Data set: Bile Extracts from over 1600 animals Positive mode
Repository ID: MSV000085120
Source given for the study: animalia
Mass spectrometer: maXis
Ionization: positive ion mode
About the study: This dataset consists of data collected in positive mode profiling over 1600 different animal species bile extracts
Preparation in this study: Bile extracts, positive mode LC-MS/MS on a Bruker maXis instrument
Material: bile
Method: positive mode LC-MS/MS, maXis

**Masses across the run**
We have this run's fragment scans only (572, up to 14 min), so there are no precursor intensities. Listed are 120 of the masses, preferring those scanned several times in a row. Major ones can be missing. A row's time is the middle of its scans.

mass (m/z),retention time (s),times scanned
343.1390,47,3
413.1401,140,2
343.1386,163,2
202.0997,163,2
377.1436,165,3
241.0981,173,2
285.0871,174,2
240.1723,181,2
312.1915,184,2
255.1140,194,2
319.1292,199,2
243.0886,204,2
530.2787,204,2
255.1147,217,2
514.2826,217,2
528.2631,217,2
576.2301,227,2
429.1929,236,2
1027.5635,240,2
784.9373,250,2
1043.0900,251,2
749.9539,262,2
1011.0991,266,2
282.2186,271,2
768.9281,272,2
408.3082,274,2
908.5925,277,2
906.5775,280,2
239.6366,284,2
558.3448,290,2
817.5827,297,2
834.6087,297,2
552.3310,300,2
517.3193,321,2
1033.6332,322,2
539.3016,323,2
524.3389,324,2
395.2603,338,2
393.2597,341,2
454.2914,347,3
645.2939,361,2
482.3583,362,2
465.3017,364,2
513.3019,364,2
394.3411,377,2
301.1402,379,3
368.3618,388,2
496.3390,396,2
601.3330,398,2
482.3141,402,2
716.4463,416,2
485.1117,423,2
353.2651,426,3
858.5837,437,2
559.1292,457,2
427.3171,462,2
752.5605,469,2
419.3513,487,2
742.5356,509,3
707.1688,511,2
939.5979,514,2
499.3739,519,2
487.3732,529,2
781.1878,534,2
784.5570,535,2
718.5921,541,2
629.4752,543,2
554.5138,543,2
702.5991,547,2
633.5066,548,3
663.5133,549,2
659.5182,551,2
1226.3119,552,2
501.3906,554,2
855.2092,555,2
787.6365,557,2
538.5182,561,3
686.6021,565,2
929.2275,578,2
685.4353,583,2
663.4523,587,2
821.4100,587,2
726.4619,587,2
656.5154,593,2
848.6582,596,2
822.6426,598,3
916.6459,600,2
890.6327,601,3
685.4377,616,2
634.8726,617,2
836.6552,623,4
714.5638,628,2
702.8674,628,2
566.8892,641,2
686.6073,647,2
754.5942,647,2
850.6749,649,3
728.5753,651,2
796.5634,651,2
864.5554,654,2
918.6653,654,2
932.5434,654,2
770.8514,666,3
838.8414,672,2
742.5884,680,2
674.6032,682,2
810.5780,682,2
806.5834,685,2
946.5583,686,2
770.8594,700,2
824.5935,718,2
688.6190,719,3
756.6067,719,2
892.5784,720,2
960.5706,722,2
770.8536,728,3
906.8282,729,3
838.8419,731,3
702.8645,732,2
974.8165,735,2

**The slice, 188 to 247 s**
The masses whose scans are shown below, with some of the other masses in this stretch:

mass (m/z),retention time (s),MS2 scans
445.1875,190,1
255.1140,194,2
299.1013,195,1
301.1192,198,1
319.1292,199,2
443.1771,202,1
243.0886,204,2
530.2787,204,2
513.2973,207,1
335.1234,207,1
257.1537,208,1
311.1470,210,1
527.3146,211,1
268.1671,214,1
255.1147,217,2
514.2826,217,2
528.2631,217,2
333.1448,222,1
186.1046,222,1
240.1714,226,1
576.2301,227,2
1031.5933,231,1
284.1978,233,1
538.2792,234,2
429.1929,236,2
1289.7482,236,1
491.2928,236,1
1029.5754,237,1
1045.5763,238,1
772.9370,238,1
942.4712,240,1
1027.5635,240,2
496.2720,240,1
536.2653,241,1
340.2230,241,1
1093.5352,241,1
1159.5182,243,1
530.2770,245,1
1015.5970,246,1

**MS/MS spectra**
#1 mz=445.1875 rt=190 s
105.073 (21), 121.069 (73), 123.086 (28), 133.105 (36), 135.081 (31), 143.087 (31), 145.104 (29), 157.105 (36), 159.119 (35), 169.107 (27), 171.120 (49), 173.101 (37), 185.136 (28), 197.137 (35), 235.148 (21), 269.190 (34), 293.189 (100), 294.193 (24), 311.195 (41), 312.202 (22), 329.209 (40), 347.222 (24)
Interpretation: Fragments with one fitting formula: 143.087 C11H11+.

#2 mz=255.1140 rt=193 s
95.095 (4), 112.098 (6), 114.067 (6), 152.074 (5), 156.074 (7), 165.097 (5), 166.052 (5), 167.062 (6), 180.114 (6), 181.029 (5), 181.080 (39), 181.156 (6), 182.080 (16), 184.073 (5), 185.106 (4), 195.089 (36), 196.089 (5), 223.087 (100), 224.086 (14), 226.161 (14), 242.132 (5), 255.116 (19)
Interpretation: Tentative composition C15H15N2O2+. A better scan would help confirm this.

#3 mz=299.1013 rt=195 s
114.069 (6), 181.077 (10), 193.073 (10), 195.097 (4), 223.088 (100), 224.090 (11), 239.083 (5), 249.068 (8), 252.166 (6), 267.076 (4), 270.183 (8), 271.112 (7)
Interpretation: Likely formula C16H14N2O4 ([M+H]+, ion C16H15N2O4+). Confidence 0.78.
Annotated peaks:
  267.076: C15H11N2O3+ (CH4O lost)
  249.068: C15H9N2O2+
  239.083: C14H11N2O2+ (C2H4O2 lost)
  223.088: C14H11N2O+ (C2H4O3 lost)
  181.077: C12H9N2+ (C4H6O4 lost)
Possible structures for C16H14N2O4 [M+H]+ (probability):
  O=C(O)COC(=O)CCc1nccc2c1[nH]c1ccccc12 (in silico), p=0.11
  not listed, p=0.89

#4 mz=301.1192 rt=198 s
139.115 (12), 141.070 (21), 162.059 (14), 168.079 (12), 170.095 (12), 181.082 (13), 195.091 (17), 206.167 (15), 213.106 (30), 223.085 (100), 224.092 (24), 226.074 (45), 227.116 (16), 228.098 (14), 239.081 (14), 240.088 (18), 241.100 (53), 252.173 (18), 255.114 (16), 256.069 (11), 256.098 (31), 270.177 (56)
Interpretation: Ion formula C16H17N2O4+; adduct and structure open. A better scan would help confirm this. Confidence 0.93.
Annotated peaks:
  256.098: C15H14NO3+ (CH3NO lost)
  255.114: C15H15N2O2+ (CH2O2 lost)
  241.100: C14H13N2O2+ (C2H4O2 lost)
  239.081: C14H11N2O2+ (C2H6O2 lost)
  141.070: C11H9+ (C5H8N2O4 lost)
Possible structures for C16H16N2O4 [M+H]+ (probability):
  C=CC1=C(C)C(=CC2=NC(=O)C(CCC(=O)O)=C2C)NC1=O, p=0.12
  CCc1cc(=O)n(C)c2c1C(=O)C1=C(NC(O)C=C1C)C2=O, p=0.03
  not listed, p=0.85

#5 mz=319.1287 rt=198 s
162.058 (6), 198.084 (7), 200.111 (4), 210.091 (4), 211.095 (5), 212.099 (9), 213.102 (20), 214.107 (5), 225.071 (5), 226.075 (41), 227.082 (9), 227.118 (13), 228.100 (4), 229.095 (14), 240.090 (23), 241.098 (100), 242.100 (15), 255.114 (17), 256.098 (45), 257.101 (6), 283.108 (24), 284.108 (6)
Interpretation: Likely formula C16H18N2O5 ([M+H]+, ion C16H19N2O5+). Confidence 0.94.
Annotated peaks:
  283.108: C16H15N2O3+ (2 H2O lost)
  256.098: C15H14NO3+ (CH5NO2 lost)
  255.114: C15H15N2O2+ (CH2O2 + H2O lost)
  241.098: C14H13N2O2+ (C2H6O3 lost)
  227.118: C14H15N2O+ (C2H4O4 lost)
  227.082: C13H11N2O2+ (C3H8O3 lost)
  213.102: C13H13N2O+ (C3H6O4 lost)
  210.091: C14H12NO+ (C2H7NO4 lost)
Possible structures for C16H18N2O5 [M+H]+ (probability):
  C=CC1=C(C)C(O)(C=C2NC(=O)C(CCC(=O)O)=C2C)NC1=O, p=0.10
  C=CC1=C(C)C(=O)NC1(O)C=C1NC(=O)C(CCC(=O)O)=C1C, p=0.08
  C=CC1=C(C)C(=O)NC1=CC1(O)NC(=O)C(CCC(=O)O)=C1C, p=0.05
  not listed, p=0.77

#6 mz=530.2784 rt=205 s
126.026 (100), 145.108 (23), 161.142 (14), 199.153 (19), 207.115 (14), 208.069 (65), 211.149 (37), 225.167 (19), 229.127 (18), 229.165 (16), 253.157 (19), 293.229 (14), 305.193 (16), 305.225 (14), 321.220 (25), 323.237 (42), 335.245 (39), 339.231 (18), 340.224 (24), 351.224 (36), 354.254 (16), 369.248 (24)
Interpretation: Tentative composition C26H44NO8S+. Confidence 0.54.
Annotated peaks:
  351.224: C17H35O5S+ (C9H9NO3 lost)
  339.231: C23H31O2+
  323.237: C23H31O+
  305.193: C19H29OS+
  229.165: C13H25OS+
  229.127: C12H21O2S+
  211.149: C16H19+
  199.153: C12H23S+

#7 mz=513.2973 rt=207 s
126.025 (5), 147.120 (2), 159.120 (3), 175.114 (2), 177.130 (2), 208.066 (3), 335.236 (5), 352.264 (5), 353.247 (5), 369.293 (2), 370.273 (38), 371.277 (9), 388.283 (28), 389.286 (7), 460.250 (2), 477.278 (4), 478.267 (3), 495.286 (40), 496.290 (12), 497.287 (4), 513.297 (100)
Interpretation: Ion formula C26H45N2O6S+; adduct and structure open. Confidence 0.95. Likely class: Steroids and steroid derivatives. A better scan would help confirm this.
Annotated peaks:
  513.297: C26H45N2O6S+ (precursor)
  478.267: C26H40NO5S+ (H2O + NH3 lost)
  477.278: C26H41N2O4S+ (2 H2O lost)
  352.264: C24H34NO+
  208.066: C7H14NO4S+
  177.130: C12H17O+
  175.114: C12H15O+
  159.120: C9H19S+
  147.120: C8H19S+

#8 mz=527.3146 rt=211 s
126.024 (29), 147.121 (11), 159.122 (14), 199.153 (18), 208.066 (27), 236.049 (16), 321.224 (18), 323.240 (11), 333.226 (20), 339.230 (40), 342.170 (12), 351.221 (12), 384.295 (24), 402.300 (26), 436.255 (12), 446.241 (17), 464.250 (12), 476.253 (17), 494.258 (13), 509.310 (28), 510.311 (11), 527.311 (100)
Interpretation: Losses from the precursor: H2O to 509.310, C3H9NO2 to 436.255. Tentative formulas, best first: C27H47N2O6S+ 0.23.

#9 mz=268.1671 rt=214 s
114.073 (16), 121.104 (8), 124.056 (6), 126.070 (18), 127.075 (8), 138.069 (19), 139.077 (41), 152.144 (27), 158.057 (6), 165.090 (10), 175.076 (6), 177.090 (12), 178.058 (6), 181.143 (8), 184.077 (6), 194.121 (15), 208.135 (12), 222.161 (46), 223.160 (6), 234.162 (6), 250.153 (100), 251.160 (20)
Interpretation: Likely formula C13H21N3O3 ([M+H]+, ion C13H22N3O3+).

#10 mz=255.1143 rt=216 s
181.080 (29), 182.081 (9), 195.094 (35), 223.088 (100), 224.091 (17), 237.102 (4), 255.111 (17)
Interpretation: Losses from the precursor: C2H4O2 to 195.094. Tentative formulas, best first: C15H15N2O2+ 0.38; C13H20O3P+ 0.36; C14H20ClO2+ 0.24.

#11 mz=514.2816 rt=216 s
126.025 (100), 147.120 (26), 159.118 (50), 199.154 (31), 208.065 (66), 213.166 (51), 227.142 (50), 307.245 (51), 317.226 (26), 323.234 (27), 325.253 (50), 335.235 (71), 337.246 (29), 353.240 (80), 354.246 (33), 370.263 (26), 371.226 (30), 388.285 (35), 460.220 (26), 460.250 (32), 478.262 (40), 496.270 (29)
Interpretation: Likely formula C26H43NO7S ([M+H]+, ion C26H44NO7S+). Confidence 0.91. Likely class: Steroids and steroid derivatives.
Annotated peaks:
  478.262: C26H40NO5S+ (2 H2O lost)
  388.285: C24H38NO3+ (C2H6O4S lost)
  370.263: C20H36NO5+ (C6H8O2S lost)
  325.253: C23H33O+
  317.226: C24H29+
  227.142: C16H19O+
  213.166: C16H21+
  208.065: C7H14NO4S+
  199.154: C12H23S+
  159.118: C12H15+
  147.120: C8H19S+
Possible structures for C26H43NO7S [M+H]+ (probability):
  CC(CCC(=O)NCCS(=O)(=O)O)C1CCC2C3C(O)CC4CC(O)CCC4(C)C3CC(=O)C12C, p=0.10
  CC(CCC(=O)NCCS(=O)(=O)O)C1CCC2C3C(=O)C(O)C4CC(O)CCC4(C)C3CCC12C (in silico), p=0.09
  not listed, p=0.81

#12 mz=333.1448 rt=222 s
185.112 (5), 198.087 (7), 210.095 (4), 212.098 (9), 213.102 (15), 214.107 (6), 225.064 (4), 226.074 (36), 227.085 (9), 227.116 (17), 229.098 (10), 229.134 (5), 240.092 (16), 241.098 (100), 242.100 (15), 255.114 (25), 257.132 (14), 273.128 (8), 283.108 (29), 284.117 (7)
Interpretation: Likely formula C17H20N2O5 ([M+H]+, ion C17H21N2O5+). Confidence 0.92.
Annotated peaks:
  283.108: C16H15N2O3+
  257.132: C15H17N2O2+ (C2H4O3 lost)
  255.114: C15H15N2O2+ (C2H6O3 lost)
  241.098: C14H13N2O2+ (C3H8O3 lost)
  229.134: C14H17N2O+ (C3H4O4 lost)
  229.098: C13H13N2O2+ (C4H8O3 lost)
  227.085: C13H11N2O2+ (C4H10O3 lost)
  226.074: C10H12NO5+ (C7H9N lost)

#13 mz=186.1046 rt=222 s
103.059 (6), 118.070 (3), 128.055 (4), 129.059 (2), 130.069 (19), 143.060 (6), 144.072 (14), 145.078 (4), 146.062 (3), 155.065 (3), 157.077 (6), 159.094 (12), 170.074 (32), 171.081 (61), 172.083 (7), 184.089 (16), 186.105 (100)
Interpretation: Likely formula C11H11N3 ([M+H]+, ion C11H12N3+). Confidence 0.89.
Annotated peaks:
  186.105: C11H12N3+ (precursor)
  170.074: C10H8N3+ (CH4 lost)
  157.077: C10H9N2+ (CH3N lost)
  143.060: C9H7N2+ (C2H5N lost)
Possible structures for C11H11N3 [M+H]+ (probability):
  N-methyl-5-phenylpyrimidin-2-amine, CNc1ncc(-c2ccccc2)cn1, p=0.38
  not listed, p=0.62

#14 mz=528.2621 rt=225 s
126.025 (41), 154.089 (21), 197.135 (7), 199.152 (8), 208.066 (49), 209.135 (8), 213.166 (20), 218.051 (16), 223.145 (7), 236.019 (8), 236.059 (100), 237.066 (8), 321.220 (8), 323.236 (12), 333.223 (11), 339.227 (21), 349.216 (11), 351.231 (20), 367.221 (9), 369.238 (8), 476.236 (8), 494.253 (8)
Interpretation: Tentative composition C26H42NO8S+. Confidence 0.54.
Annotated peaks:
  476.236: C22H38NO8S+ (C4H4 lost)
  351.231: C24H31O2+
  349.216: C24H29O2+
  333.223: C24H29O+
  323.236: C23H31O+
  218.051: C8H12NO4S+
  213.166: C16H21+
  209.135: C16H17+
  208.066: C7H14NO4S+
  199.152: C12H23S+
  197.135: C15H17+

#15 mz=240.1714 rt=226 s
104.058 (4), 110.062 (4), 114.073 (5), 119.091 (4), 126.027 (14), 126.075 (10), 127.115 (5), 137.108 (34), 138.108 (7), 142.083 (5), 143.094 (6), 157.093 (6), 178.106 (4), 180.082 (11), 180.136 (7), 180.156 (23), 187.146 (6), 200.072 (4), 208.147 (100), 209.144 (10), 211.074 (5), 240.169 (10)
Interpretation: Likely formula C12H21N3O2 ([M+H]+, ion C12H22N3O2+). A better scan would help confirm this. Confidence 0.88.
Annotated peaks:
  208.147: C11H18N3O+ (CH4O lost)
  187.146: C9H19N2O2+ (C3H3N lost)
  137.108: C8H13N2+ (C4H9NO2 lost)
  110.062: C6H8NO+ (C6H14N2O lost)

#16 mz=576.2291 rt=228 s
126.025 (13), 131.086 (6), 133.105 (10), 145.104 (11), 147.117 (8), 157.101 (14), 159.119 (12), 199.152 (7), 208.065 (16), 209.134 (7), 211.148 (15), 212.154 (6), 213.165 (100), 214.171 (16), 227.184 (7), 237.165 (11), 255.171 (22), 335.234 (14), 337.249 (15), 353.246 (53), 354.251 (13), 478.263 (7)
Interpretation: Tentative composition C26H42NO9S2+. Confidence 0.87. Likely class: Steroids and steroid derivatives.
Annotated peaks:
  237.165: C18H21+
  227.184: C14H27S+
  213.165: C16H21+
  211.148: C16H19+
  209.134: C16H17+
  208.065: C7H14NO4S+
  199.152: C12H23S+
  159.119: C12H15+
  157.101: C12H13+
  147.117: C11H15+
  145.104: C8H17S+
  133.105: C7H17S+
  131.086: C10H11+

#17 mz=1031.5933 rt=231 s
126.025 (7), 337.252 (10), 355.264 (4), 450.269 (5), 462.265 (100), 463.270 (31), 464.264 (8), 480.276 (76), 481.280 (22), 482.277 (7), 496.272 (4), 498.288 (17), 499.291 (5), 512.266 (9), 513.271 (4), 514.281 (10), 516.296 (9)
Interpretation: Ion formula C52H91N2O14S2+; adduct and structure open. Confidence 1.00. Likely class: Steroids and steroid derivatives.
Annotated peaks:
  462.265: C29H36NO4+

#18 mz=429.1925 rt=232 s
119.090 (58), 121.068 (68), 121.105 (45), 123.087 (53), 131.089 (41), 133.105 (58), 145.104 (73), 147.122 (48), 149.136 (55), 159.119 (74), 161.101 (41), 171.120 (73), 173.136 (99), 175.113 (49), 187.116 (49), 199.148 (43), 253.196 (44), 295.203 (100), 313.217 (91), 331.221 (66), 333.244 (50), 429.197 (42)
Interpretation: Likely formula C21H32O7S ([M+H]+, ion C21H33O7S+). Confidence 0.80. Likely class: Steroids and steroid derivatives.
Annotated peaks:
  429.197: C21H33O7S+ (precursor)
  333.244: C21H33O3+ (O4S lost)
  253.196: C19H25+
  199.148: C15H19+
  187.116: C10H19OS+
  175.113: C12H15O+
  173.136: C10H21S+
  171.120: C10H19S+
  161.101: C8H17OS+
  159.119: C12H15+
  147.122: C8H19S+
  145.104: C8H17S+
  133.105: C7H17S+
  131.089: C7H15S+
  121.068: C5H13OS+
  119.090: C6H15S+
Possible structures for C21H32O7S [M+H]+ (probability):
  CC12CCC(=O)C=C1CCC1C2C(O)CC2(C)C(C(CO)OS(=O)(=O)O)CCC12 (in silico), p=0.11
  CC12CCC(=O)C=C1CCC1C2C(O)CC2(C)C(C(O)COS(=O)(=O)O)CCC12 (in silico), p=0.04
  not listed, p=0.85

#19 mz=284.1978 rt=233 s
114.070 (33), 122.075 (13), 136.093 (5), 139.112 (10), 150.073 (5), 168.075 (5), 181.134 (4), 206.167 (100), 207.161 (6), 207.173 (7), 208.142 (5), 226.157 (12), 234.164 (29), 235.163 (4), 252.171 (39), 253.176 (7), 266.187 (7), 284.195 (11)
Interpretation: Likely formula C14H25N3O3 ([M+H]+, ion C14H26N3O3+). Confidence 0.72.
Annotated peaks:
  284.195: C14H26N3O3+ (precursor)
  266.187: C14H24N3O2+ (H2O lost)
  252.171: C13H22N3O2+ (CH4O lost)
  234.164: C13H20N3O+
  226.157: C11H20N3O2+ (C3H6O lost)
  206.167: C12H20N3+ (C2H6O3 lost)
  181.134: C10H17N2O+ (C4H9NO2 lost)
  139.112: C9H15O+ (C5H11N3O2 lost)

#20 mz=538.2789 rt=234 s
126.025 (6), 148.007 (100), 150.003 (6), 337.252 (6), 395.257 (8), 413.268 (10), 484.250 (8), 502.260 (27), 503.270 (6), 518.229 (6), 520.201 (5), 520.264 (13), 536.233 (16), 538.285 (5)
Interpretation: Likely formula C26H45NO7S ([M+Na]+, ion C26H45NNaO7S+). Confidence 0.95. Likely class: Steroids and steroid derivatives.
Annotated peaks:
  538.285: C26H45NNaO7S+ (precursor)
  413.268: C24H38NaO4+ (C2H7NO3S lost)
  148.007: C4H6NO3S+

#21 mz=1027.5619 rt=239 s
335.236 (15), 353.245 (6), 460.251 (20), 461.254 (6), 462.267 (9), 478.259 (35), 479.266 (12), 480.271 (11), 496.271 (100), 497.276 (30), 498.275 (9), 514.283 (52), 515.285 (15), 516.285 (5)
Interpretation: Ion formula C52H87N2O14S2+; adduct and structure open. Confidence 0.99. Likely class: Steroids and steroid derivatives.
Annotated peaks:
  353.245: C19H33N2O4+

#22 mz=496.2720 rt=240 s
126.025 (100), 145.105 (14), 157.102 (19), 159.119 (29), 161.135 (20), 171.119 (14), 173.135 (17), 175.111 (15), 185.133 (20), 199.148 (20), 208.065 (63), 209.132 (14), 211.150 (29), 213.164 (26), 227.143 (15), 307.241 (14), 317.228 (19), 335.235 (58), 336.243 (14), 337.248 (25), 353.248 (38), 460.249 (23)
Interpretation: Ion formula C26H42NO6S+; adduct and structure open. Confidence 1.00. Likely class: Steroids and steroid derivatives.
Annotated peaks:
  353.248: C24H33O2+
  336.243: C16H34NO6+ (C10H8S lost)
  317.228: C24H29+
  227.143: C16H19O+
  213.164: C16H21+
  211.150: C16H19+
  208.065: C7H14NO4S+
  199.148: C15H19+
  185.133: C14H17+
  175.111: C12H15O+
  173.135: C13H17+
  171.119: C13H15+
  161.135: C12H17+
  159.119: C12H15+
  157.102: C12H13+
  145.105: C8H17S+

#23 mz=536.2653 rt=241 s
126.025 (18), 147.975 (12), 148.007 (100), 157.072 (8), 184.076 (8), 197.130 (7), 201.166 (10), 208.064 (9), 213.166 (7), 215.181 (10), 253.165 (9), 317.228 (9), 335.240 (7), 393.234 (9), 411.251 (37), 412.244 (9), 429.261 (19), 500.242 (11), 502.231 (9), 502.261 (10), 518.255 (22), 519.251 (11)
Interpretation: Likely formula C26H43NO7S ([M+Na]+, ion C26H43NNaO7S+). Confidence 0.95. Likely class: Steroids and steroid derivatives.
Annotated peaks:
  518.255: C26H41NNaO6S+ (H2O lost)
  429.261: C24H38NaO5+ (C2H5NO2S lost)
  411.251: C24H36NaO4+ (C2H7NO3S lost)
  393.234: C19H37O6S+ (C7H6NNaO lost)
  215.181: C16H23+
  213.166: C16H21+
  208.064: C7H14NO4S+
  201.166: C15H21+
  148.007: C4H6NO3S+
Possible structures for C26H43NO7S [M+Na]+ (probability):
  7-oxo-taurodeoxycholate, CC(CCC(=O)NCCS(=O)(=O)O)C1CCC2C3C(=O)CC4CC(O)CCC4(C)C3CC(O)C12C, p=0.10
  CC(CCC(=O)NCCS(=O)(=O)O)C1CCC2C3C(=O)C(O)C4CC(O)CCC4(C)C3CCC12C (in silico), p=0.06
  not listed, p=0.84

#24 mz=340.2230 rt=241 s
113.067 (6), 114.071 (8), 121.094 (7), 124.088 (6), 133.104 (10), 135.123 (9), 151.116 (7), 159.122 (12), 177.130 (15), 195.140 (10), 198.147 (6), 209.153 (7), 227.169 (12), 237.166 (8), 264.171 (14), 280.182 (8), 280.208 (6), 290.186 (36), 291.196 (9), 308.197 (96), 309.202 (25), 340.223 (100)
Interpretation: Tentative formulas, best first: C17H30N3O4+ 0.14.

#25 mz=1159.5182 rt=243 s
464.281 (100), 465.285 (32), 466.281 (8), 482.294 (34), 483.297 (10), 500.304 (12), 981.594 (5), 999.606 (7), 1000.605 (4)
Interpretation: [2M+H]+ of C26H45NO9S2; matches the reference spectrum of C12CC(O)C3(C)C(C(C)CCC(=O)NCCS(=O)(=O)O)CCC3C1CCC1CC(OS(=O)(=O)O)CCC12C.

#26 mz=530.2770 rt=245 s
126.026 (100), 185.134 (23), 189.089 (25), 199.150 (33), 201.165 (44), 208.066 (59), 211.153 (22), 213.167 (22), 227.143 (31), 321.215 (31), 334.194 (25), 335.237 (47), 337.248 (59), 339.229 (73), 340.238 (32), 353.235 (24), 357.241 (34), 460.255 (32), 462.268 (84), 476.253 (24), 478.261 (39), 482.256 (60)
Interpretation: Tentative composition C26H44NO8S+. Confidence 0.89. Likely class: Steroids and steroid derivatives.
Annotated peaks:
  482.256: C25H40NO6S+ (CH4O2 lost)
  476.253: C26H38NO5S+ (3 H2O lost)
  357.241: C23H33O3+
  340.238: C15H34NO7+ (C11H10OS lost)
  335.237: C24H31O+
  227.143: C16H19O+
  211.153: C13H23S+
  208.066: C7H14NO4S+
  201.165: C15H21+
  199.150: C15H19+
  185.134: C14H17+

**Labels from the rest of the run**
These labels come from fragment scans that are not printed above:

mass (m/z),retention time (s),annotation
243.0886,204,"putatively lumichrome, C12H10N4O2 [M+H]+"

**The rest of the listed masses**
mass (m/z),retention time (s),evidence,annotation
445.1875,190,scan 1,unknown
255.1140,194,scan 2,tentatively C15H15N2O2+
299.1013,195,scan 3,probably C16H14N2O4 [M+H]+
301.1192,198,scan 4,probably C16H17N2O4+
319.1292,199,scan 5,probably C16H18N2O5 [M+H]+
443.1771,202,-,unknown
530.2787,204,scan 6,tentatively C26H44NO8S+
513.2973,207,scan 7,probably C26H45N2O6S+
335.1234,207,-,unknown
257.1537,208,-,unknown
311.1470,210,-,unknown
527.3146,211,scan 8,unknown
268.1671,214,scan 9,probably C13H21N3O3 [M+H]+
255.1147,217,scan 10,unknown
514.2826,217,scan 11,probably C26H43NO7S [M+H]+
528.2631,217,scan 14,tentatively C26H42NO8S+
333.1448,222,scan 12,probably C17H20N2O5 [M+H]+
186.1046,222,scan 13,probably C11H11N3 [M+H]+
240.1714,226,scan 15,probably C12H21N3O2 [M+H]+
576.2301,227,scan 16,tentatively C26H42NO9S2+
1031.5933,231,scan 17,C52H91N2O14S2+
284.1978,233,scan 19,probably C14H25N3O3 [M+H]+
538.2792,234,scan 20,probably C26H45NO7S [M+Na]+
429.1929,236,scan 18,probably C21H32O7S [M+H]+
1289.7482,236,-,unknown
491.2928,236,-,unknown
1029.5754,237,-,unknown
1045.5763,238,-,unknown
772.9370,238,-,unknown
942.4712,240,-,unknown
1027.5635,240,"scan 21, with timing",probably [2M+H]+ of the molecule that gives 536.2653 (C26H43NO7S)
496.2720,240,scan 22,C26H42NO6S+
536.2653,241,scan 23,probably C26H43NO7S [M+Na]+
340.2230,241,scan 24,unknown
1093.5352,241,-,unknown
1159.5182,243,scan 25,"putatively CC(CCC(=O)NCCS(=O)(=O)O)C1CCC2C3CCC4CC(OS(=O)(=O)O)CCC4(C)C3CC(O)C12C, C26H45NO9S2 [2M+H]+"
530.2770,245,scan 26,tentatively C26H44NO8S+
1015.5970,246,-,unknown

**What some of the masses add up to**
- At 241 s, 2 masses probably come from one molecule, C26H43NO7S: 536.2653 [M+Na]+ and 1027.5635 [2M+H]+.